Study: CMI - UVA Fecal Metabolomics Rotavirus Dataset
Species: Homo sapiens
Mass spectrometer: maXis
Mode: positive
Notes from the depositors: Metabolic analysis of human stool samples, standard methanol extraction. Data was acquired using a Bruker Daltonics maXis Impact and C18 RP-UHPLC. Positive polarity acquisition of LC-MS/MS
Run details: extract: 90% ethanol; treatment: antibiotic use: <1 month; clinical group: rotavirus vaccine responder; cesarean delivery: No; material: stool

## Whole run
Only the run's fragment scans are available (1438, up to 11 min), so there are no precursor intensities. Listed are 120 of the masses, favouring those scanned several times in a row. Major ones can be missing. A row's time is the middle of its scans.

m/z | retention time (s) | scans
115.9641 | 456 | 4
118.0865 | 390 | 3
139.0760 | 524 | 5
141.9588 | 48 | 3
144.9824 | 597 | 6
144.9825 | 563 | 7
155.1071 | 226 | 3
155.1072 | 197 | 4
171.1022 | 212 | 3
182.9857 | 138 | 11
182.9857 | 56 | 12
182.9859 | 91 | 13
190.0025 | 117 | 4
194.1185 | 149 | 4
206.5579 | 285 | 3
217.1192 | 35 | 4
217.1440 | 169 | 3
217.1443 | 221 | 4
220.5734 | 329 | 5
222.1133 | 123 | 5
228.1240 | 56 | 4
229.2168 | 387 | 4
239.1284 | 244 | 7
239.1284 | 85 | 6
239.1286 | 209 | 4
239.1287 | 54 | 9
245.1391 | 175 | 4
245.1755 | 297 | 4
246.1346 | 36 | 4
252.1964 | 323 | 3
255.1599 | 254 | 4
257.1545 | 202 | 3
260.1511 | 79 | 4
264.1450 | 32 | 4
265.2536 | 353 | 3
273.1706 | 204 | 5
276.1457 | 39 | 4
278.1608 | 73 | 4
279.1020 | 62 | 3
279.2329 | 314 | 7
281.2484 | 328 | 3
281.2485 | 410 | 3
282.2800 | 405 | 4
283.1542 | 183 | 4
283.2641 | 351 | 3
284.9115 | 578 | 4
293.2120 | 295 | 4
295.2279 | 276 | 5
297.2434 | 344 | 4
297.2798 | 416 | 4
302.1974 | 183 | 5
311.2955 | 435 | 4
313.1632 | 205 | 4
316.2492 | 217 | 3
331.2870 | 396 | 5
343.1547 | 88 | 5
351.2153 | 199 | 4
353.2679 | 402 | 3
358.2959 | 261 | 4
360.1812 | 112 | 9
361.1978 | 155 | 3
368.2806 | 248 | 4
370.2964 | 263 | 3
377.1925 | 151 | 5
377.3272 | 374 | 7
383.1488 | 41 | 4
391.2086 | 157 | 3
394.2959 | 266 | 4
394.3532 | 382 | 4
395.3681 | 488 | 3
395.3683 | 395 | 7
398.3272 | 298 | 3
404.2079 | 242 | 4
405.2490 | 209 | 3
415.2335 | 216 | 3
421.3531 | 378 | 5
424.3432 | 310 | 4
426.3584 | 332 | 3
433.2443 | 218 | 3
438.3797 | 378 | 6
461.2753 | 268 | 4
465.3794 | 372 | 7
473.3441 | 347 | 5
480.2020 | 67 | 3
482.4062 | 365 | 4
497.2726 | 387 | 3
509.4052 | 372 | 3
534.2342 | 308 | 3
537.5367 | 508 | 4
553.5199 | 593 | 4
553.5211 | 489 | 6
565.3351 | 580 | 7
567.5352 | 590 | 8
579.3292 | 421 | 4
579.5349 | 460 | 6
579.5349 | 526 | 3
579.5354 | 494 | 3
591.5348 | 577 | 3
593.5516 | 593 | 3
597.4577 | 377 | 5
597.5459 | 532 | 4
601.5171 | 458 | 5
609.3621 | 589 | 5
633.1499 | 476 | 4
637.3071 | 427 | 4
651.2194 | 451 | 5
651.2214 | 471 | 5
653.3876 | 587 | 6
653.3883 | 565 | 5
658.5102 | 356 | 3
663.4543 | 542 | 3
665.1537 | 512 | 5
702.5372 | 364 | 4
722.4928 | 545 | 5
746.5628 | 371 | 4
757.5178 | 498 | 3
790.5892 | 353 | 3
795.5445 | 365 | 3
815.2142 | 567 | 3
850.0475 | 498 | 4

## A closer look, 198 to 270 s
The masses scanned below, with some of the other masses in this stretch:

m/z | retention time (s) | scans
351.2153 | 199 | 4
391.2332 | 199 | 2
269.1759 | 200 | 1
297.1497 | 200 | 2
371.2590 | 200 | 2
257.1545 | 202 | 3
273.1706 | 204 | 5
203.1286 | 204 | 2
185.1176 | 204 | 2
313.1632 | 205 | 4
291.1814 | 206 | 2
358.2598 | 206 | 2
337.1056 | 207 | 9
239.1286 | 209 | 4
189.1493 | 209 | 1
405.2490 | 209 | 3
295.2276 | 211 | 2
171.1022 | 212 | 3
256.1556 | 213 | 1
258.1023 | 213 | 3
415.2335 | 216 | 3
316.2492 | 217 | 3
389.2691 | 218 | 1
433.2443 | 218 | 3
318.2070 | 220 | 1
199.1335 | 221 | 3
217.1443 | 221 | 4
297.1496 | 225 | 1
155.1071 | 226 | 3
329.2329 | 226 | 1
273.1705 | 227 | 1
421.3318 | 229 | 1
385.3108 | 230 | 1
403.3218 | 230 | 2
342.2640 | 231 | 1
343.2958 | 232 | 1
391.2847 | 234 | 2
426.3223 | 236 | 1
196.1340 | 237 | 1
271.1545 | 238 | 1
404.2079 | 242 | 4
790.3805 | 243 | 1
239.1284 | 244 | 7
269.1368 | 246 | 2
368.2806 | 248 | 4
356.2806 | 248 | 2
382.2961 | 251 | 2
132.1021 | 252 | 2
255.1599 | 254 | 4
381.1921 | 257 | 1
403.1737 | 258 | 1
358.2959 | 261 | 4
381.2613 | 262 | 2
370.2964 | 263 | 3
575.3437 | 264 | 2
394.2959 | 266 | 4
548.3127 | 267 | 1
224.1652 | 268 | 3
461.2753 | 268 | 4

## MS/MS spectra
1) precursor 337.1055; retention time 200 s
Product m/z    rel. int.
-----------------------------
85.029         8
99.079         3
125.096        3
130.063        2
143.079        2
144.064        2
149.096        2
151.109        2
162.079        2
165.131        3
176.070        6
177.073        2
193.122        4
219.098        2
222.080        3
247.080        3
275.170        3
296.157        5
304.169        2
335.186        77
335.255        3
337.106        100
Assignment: Ion formula probably C18H18NaO5+. This ion alone may not settle the call.

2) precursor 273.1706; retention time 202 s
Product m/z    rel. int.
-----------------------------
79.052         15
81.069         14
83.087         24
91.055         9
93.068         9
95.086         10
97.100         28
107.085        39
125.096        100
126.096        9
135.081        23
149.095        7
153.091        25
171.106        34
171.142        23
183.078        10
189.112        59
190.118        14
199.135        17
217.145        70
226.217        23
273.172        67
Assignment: Ion formula probably C14H25O5+. This scan alone may not settle the call. Confidence 0.90.
Annotated peaks:
273.172: precursor
189.112: C9H17O4+ (C5H8O lost)
153.091: C9H13O2+ (C5H12O3 lost)
149.095: C10H13O+
135.081: C9H11O+
125.096: C8H13O+ (C6H12O4 lost)
107.085: C8H11+ (C6H14O5 lost)
95.086: C7H11+ (C7H14O5 lost)
83.087: C6H11+ (C8H14O5 lost)
81.069: C6H9+ (C8H16O5 lost)

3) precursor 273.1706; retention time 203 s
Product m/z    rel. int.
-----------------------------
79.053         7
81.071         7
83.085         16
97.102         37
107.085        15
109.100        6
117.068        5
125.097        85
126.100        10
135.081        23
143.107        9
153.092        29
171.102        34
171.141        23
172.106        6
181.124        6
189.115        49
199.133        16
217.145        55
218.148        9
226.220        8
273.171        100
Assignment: Ion C14H25O5+, likely [M+H]+ of C14H24O5; structure open. Confidence 0.82.
Annotated peaks:
273.171: precursor
199.133: C11H19O3+ (C3H6O2 lost)
171.102: C9H15O3+ (C5H10O2 lost)
153.092: C9H13O2+ (C5H12O3 lost)
143.107: C8H15O2+ (C6H10O3 lost)
135.081: C9H11O+
125.097: C8H13O+ (C6H12O4 lost)
109.100: C8H13+ (C6H12O5 lost)
107.085: C8H11+ (C6H14O5 lost)
97.102: C7H13+ (C7H12O5 lost)
83.085: C6H11+ (C8H14O5 lost)
81.071: C6H9+ (C8H16O5 lost)
79.053: C6H7+ (C8H18O5 lost)

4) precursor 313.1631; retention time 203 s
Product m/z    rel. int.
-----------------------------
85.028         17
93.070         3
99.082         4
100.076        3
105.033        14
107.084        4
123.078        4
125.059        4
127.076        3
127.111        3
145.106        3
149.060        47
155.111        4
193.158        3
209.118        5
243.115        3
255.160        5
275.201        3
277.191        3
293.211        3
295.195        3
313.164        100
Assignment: By mass alone: 127.076 C7H11O2+, 100.076 C5H10NO+, 93.070 C7H9+, 85.028 C4H5O2+. No formula scored well. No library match.

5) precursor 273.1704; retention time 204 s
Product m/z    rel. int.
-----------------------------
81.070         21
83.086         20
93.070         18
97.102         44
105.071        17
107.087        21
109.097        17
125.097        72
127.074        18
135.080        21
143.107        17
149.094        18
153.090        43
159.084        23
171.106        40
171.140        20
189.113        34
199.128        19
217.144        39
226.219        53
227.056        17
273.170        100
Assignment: Composition C14H25O5+; not identified further.

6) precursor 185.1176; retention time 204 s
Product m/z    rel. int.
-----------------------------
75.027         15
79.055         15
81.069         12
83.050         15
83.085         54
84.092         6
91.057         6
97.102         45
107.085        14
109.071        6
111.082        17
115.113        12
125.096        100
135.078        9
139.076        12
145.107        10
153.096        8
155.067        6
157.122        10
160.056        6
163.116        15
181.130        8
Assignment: Ion C10H17O3+, likely [M+H]+ of C10H16O3; structure open. Confidence 0.88.
Annotated peaks:
157.122: C9H17O2+ (CO lost)
139.076: C8H11O2+ (C2H6O lost)
125.096: C8H13O+ (C2H4O2 lost)
115.113: C7H15O+ (C3H2O2 lost)
107.085: C8H11+ (C2H6O3 lost)
97.102: C7H13+ (C3H4O3 lost)
83.085: C6H11+ (C4H6O3 lost)
83.050: C5H7O+ (C5H10O2 lost)
79.055: C6H7+ (C4H10O3 lost)
Possible structures (probability):
1-Acetylcyclohexyl acetate, CC(=O)OC1(C(C)=O)CCCCC1 as [M+H]+ 0.21
methyl 2,2-dimethyl-4-oxocyclohexane-1-carboxylate, COC(=O)C1CCC(=O)CC1(C)C as [M+H]+ 0.10
COC(=O)CCCCCCCC(=O)O as [M+H-H2O]+ 0.08
methyl 3-[(1R)-1-methyl-2-oxocyclopentyl]propanoate, COC(=O)CCC1(C)CCCC1=O as [M+H]+ 0.05
none of these 0.56

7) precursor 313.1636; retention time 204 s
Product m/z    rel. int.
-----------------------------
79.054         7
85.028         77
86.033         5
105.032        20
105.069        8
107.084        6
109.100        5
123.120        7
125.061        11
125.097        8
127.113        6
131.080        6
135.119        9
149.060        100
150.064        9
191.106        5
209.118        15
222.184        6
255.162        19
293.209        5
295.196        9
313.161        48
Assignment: Ion C14H26NaO6+, likely [M+Na]+ of C14H26O6; structure open. This ion alone may not settle the call. Confidence 0.85.
Annotated peaks:
313.161: precursor
209.118: C12H17O3+
149.060: C9H9O2+
125.097: C8H13O+ (C6H13NaO5 lost)
105.032: C5H6NaO+
85.028: C4H5O2+
79.054: C6H7+

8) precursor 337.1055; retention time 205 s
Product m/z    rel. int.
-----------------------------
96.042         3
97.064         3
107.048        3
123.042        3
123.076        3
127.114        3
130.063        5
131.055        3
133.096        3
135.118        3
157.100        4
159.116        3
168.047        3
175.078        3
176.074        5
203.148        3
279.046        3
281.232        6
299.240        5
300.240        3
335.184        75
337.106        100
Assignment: Composition C18H18NaO5+; not identified further. This ion alone may not settle the call.

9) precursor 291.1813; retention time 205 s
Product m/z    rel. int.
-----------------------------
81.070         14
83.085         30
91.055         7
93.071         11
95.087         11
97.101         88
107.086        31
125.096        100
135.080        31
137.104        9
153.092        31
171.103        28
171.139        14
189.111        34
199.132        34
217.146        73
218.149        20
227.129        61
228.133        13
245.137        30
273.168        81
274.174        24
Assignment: Elutes with scan 7, and the two masses fit one molecule, C14H26O6, as [M+Na]+ there and [M+H]+ here. The ion is then C14H27O6+.
Annotated peaks:
199.132: C11H19O3+ (C3H8O3 lost)
189.111: C9H17O4+ (C5H10O2 lost)
171.103: C9H15O3+ (C5H12O3 lost)
153.092: C9H13O2+
135.080: C9H11O+
125.096: C8H13O+ (C6H14O5 lost)
107.086: C8H11+
97.101: C7H13+ (C7H14O6 lost)
93.071: C7H9+
91.055: C7H7+
83.085: C6H11+
81.070: C6H9+

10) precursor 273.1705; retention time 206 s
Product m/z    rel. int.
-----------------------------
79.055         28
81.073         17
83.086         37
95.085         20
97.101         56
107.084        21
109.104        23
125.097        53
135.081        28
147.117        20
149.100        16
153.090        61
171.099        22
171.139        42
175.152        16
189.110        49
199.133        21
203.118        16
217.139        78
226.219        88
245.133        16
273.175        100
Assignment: By mass alone: 171.139 C10H19O2+, 125.097 C8H13O+, 97.101 C7H13+, 95.085 C7H11+, 83.086 C6H11+, 79.055 C6H7+. No formula scored well. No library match.

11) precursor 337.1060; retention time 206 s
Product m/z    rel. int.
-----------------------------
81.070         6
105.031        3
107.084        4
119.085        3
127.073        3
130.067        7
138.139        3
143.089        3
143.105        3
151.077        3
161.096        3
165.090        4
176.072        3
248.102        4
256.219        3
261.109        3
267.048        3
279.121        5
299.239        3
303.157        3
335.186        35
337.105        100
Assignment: Ion formula probably C18H18NaO5+. This ion alone may not settle the call.

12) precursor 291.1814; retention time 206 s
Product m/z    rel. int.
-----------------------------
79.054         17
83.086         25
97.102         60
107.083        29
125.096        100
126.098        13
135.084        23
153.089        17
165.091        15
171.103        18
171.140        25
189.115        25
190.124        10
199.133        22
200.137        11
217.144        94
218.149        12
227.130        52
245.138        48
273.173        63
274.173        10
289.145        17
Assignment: Elutes with scan 7, and together they fit one molecule, C14H26O6, as [M+Na]+ there and [M+H]+ here. That would make the ion C14H27O6+.
Annotated peaks:
245.138: C12H21O5+ (C2H6O lost)
217.144: C11H21O4+ (C3H6O2 lost)
199.133: C11H19O3+ (C3H8O3 lost)
125.096: C8H13O+ (C6H14O5 lost)
97.102: C7H13+ (C7H14O6 lost)
83.086: C6H11+
79.054: C6H7+

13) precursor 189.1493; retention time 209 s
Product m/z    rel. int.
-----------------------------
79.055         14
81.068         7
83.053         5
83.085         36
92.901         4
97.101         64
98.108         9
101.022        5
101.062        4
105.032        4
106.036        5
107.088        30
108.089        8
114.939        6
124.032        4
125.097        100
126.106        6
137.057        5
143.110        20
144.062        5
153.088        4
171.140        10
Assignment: Ion C10H21O3+, likely [M+H]+ of C10H20O3; structure open. This scan alone may not settle the call. Confidence 0.87.
Annotated peaks:
125.097: C8H13O+
97.101: C7H13+ (C3H8O3 lost)
83.085: C6H11+ (C4H10O3 lost)
79.055: C6H7+
Possible structures for C10H20O3 [M+H]+ (probability):
r-ethyl-3-hydroxyoctanoate, CCCCCC(O)CC(=O)OCC 0.30
ethyl 5-hydroxyoctanoate, CCCC(O)CCCC(=O)OCC 0.05
none of these 0.65

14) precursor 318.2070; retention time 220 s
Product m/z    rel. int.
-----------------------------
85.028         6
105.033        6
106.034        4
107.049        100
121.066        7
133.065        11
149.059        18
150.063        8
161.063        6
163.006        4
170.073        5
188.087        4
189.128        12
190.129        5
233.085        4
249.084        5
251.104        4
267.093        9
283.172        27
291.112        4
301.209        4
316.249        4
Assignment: [M+NH4]+ of C19H24O3; best candidate, uncertain: Centrolobol, Oc1ccc(CCCCC(O)CCc2ccc(O)cc2)cc1. Confidence 0.59.
Annotated peaks:
189.128: C13H17O+ (C6H11NO2 lost)
149.059: C9H9O2+ (C10H19NO lost)
133.065: C9H9O+ (C10H19NO2 lost)
107.049: C7H7O+
105.033: C7H5O+
85.028: C4H5O2+
Possible structures for C19H24O3 [M+NH4]+ (probability):
Centrolobol, Oc1ccc(CCCCC(O)CCc2ccc(O)cc2)cc1 0.59
4-[6-hydroxy-6-(4-hydroxyphenyl)-3-methylhexyl]phenol, CC(CCc1ccc(O)cc1)CCC(O)c1ccc(O)cc1 0.03
none of these 0.38

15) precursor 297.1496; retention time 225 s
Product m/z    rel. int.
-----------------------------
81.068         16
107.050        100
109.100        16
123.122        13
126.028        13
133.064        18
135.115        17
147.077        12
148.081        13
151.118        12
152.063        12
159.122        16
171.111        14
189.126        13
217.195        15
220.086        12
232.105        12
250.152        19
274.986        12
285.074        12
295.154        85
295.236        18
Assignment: Composition C19H21O3+; not identified further. This scan alone may not settle the call. Some main peaks are unassigned, so the spectrum may be mixed.

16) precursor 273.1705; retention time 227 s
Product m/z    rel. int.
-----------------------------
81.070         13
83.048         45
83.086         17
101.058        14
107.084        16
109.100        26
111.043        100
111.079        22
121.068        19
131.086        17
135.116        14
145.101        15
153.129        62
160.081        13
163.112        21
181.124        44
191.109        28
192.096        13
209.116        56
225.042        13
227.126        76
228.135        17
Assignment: Ion formula probably C14H25O5+.

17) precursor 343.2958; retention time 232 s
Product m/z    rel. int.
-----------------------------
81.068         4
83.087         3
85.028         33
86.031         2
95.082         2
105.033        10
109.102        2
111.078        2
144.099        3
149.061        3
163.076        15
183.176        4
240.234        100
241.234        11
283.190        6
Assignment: Ion formula probably C19H39N2O3+. This scan alone may not settle the call.

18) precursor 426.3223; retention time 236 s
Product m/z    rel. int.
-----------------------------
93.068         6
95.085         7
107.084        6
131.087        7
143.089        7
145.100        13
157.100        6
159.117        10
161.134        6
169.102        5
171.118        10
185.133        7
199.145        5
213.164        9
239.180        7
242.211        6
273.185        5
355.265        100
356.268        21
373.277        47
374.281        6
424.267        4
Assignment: Ion formula probably C24H44NO5+. This ion alone may not settle the call. Confidence 0.75.
Annotated peaks:
355.265: C24H35O2+
213.164: C16H21+
185.133: C14H17+
171.118: C13H15+
169.102: C13H13+
159.117: C12H15+
145.100: C11H13+
95.085: C7H11+

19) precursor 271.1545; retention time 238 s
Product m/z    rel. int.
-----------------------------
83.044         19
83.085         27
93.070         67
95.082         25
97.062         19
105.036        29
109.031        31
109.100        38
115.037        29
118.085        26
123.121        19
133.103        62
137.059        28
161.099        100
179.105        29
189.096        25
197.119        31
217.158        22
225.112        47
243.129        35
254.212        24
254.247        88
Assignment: Ion formula probably C14H23O5+. Some main peaks are unassigned, so the spectrum may be mixed.

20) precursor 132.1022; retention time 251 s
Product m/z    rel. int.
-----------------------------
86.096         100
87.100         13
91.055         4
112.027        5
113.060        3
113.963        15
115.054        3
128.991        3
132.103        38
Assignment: Tentatively Leucine, CC(C)CC(N)C(=O)O or a related isomer (C6H13NO2, [M+H]+). This scan alone may not settle the call. Confidence 0.60.
Annotated peaks:
132.103: precursor
86.096: C5H12N+ (CH2O2 lost)

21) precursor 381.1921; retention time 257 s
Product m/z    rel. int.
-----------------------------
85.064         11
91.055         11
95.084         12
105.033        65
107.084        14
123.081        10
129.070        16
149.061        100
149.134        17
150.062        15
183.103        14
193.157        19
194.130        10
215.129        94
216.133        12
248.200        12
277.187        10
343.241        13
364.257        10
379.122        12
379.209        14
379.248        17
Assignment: Composition C20H29O7+; not identified further.

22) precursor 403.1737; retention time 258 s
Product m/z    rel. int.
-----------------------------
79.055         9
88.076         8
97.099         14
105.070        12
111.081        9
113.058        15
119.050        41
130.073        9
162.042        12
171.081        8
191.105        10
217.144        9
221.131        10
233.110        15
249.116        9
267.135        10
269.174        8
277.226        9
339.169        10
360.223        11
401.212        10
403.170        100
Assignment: By mass alone: 111.081 C7H11O+, 105.070 C8H9+, 88.076 C4H10NO+, 79.055 C6H7+. No formula scored well. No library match.

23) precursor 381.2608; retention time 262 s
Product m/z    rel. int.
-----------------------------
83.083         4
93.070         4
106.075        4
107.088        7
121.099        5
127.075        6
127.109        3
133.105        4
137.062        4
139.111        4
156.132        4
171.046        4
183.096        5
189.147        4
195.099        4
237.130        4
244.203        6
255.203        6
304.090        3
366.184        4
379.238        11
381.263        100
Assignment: By mass alone: 127.075 C7H11O2+, 93.070 C7H9+. No formula scored well. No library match.

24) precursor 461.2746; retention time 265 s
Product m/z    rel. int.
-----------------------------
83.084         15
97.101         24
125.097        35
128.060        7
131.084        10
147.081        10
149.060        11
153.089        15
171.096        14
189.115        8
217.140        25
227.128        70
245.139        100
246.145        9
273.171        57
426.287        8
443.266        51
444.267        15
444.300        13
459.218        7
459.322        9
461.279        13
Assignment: By mass alone: 97.101 C7H13+. No formula scored well. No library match.

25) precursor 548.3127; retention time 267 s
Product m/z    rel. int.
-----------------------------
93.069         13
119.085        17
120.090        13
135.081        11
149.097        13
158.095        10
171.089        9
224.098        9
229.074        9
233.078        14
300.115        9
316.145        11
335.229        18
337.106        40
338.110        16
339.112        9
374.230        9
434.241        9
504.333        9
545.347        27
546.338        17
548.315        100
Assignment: By mass alone: 149.097 C10H13O+, 135.081 C9H11O+, 119.085 C9H11+. No formula scored well. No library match.

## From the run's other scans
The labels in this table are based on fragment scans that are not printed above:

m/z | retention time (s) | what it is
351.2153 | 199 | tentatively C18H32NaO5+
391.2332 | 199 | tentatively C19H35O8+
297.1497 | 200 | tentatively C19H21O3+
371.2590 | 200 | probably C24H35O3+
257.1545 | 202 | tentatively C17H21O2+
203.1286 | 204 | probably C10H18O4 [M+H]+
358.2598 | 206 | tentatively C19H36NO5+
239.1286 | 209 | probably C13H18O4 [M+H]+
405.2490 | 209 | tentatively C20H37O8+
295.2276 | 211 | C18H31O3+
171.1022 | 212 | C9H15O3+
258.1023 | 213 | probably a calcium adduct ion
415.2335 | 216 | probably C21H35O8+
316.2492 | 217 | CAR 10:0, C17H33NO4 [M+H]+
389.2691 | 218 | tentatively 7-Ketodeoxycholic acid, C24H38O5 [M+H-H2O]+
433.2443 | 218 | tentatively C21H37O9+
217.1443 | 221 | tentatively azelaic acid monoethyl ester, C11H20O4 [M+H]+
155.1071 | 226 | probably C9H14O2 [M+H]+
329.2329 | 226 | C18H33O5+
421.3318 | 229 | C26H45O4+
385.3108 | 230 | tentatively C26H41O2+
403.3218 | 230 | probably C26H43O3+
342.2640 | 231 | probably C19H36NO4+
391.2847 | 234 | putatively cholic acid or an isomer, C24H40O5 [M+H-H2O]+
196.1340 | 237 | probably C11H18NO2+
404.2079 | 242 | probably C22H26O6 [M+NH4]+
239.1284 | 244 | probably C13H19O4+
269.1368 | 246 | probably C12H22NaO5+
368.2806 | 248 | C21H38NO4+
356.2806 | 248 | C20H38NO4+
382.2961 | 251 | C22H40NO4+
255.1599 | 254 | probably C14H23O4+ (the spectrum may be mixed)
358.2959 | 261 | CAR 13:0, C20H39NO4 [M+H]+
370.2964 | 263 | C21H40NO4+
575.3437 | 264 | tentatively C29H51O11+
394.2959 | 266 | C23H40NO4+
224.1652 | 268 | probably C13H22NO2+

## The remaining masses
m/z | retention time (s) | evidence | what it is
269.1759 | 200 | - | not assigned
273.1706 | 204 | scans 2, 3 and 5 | probably C14H24O5 [M+H]+
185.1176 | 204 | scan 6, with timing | probably [M+H-H2O]+ of the molecule that gives 203.1286 (C10H18O4)
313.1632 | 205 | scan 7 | probably C14H26O6 [M+Na]+
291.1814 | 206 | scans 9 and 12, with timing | probably [M+H]+ of the molecule that gives 313.1632 (C14H26O6)
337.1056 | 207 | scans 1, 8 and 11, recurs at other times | tentatively C18H18NaO5+ (perhaps background, or a peak's tail)
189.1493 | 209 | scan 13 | probably C10H20O3 [M+H]+
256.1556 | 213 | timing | probably [M+NH4]+ of the molecule that gives 239.1286 (C13H18O4)
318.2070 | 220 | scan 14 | tentatively Centrolobol, C19H24O3 [M+NH4]+
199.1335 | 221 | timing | probably [M+H-H2O]+ of the molecule that gives 217.1443 (tentatively azelaic acid monoethyl ester)
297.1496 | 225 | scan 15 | probably C19H21O3+ (the spectrum may be mixed)
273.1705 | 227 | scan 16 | tentatively C14H25O5+
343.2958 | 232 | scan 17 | tentatively C19H39N2O3+
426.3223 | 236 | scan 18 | tentatively C24H44NO5+
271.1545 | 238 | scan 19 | tentatively C14H23O5+ (the spectrum may be mixed)
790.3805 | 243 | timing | probably [2M+NH4]+ of the molecule that gives 404.2079 (C22H26O6)
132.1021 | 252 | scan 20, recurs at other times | tentatively Leucine or an isomer, C6H13NO2 [M+H]+ (perhaps background, or a peak's tail)
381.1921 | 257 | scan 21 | probably C20H29O7+
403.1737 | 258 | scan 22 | not assigned
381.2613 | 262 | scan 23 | not assigned
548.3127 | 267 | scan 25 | not assigned
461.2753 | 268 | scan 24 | not assigned

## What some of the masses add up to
- At 204 s, 2 masses probably come from one molecule, C10H18O4: 203.1286 [M+H]+ and 185.1176 [M+H-H2O]+.
- At 205 s, 2 masses probably come from one molecule, C14H26O6: 313.1632 [M+Na]+ and 291.1814 [M+H]+.
- At 209 s, 2 masses probably come from one molecule, C13H18O4: 239.1286 [M+H]+ and 256.1556 [M+NH4]+.
- At 221 s, 2 masses probably come from one molecule, tentatively azelaic acid monoethyl ester (C11H20O4): 217.1443 [M+H]+ and 199.1335 [M+H-H2O]+.
- At 242 s, 2 masses probably come from one molecule, C22H26O6: 404.2079 [M+NH4]+ and 790.3805 [2M+NH4]+.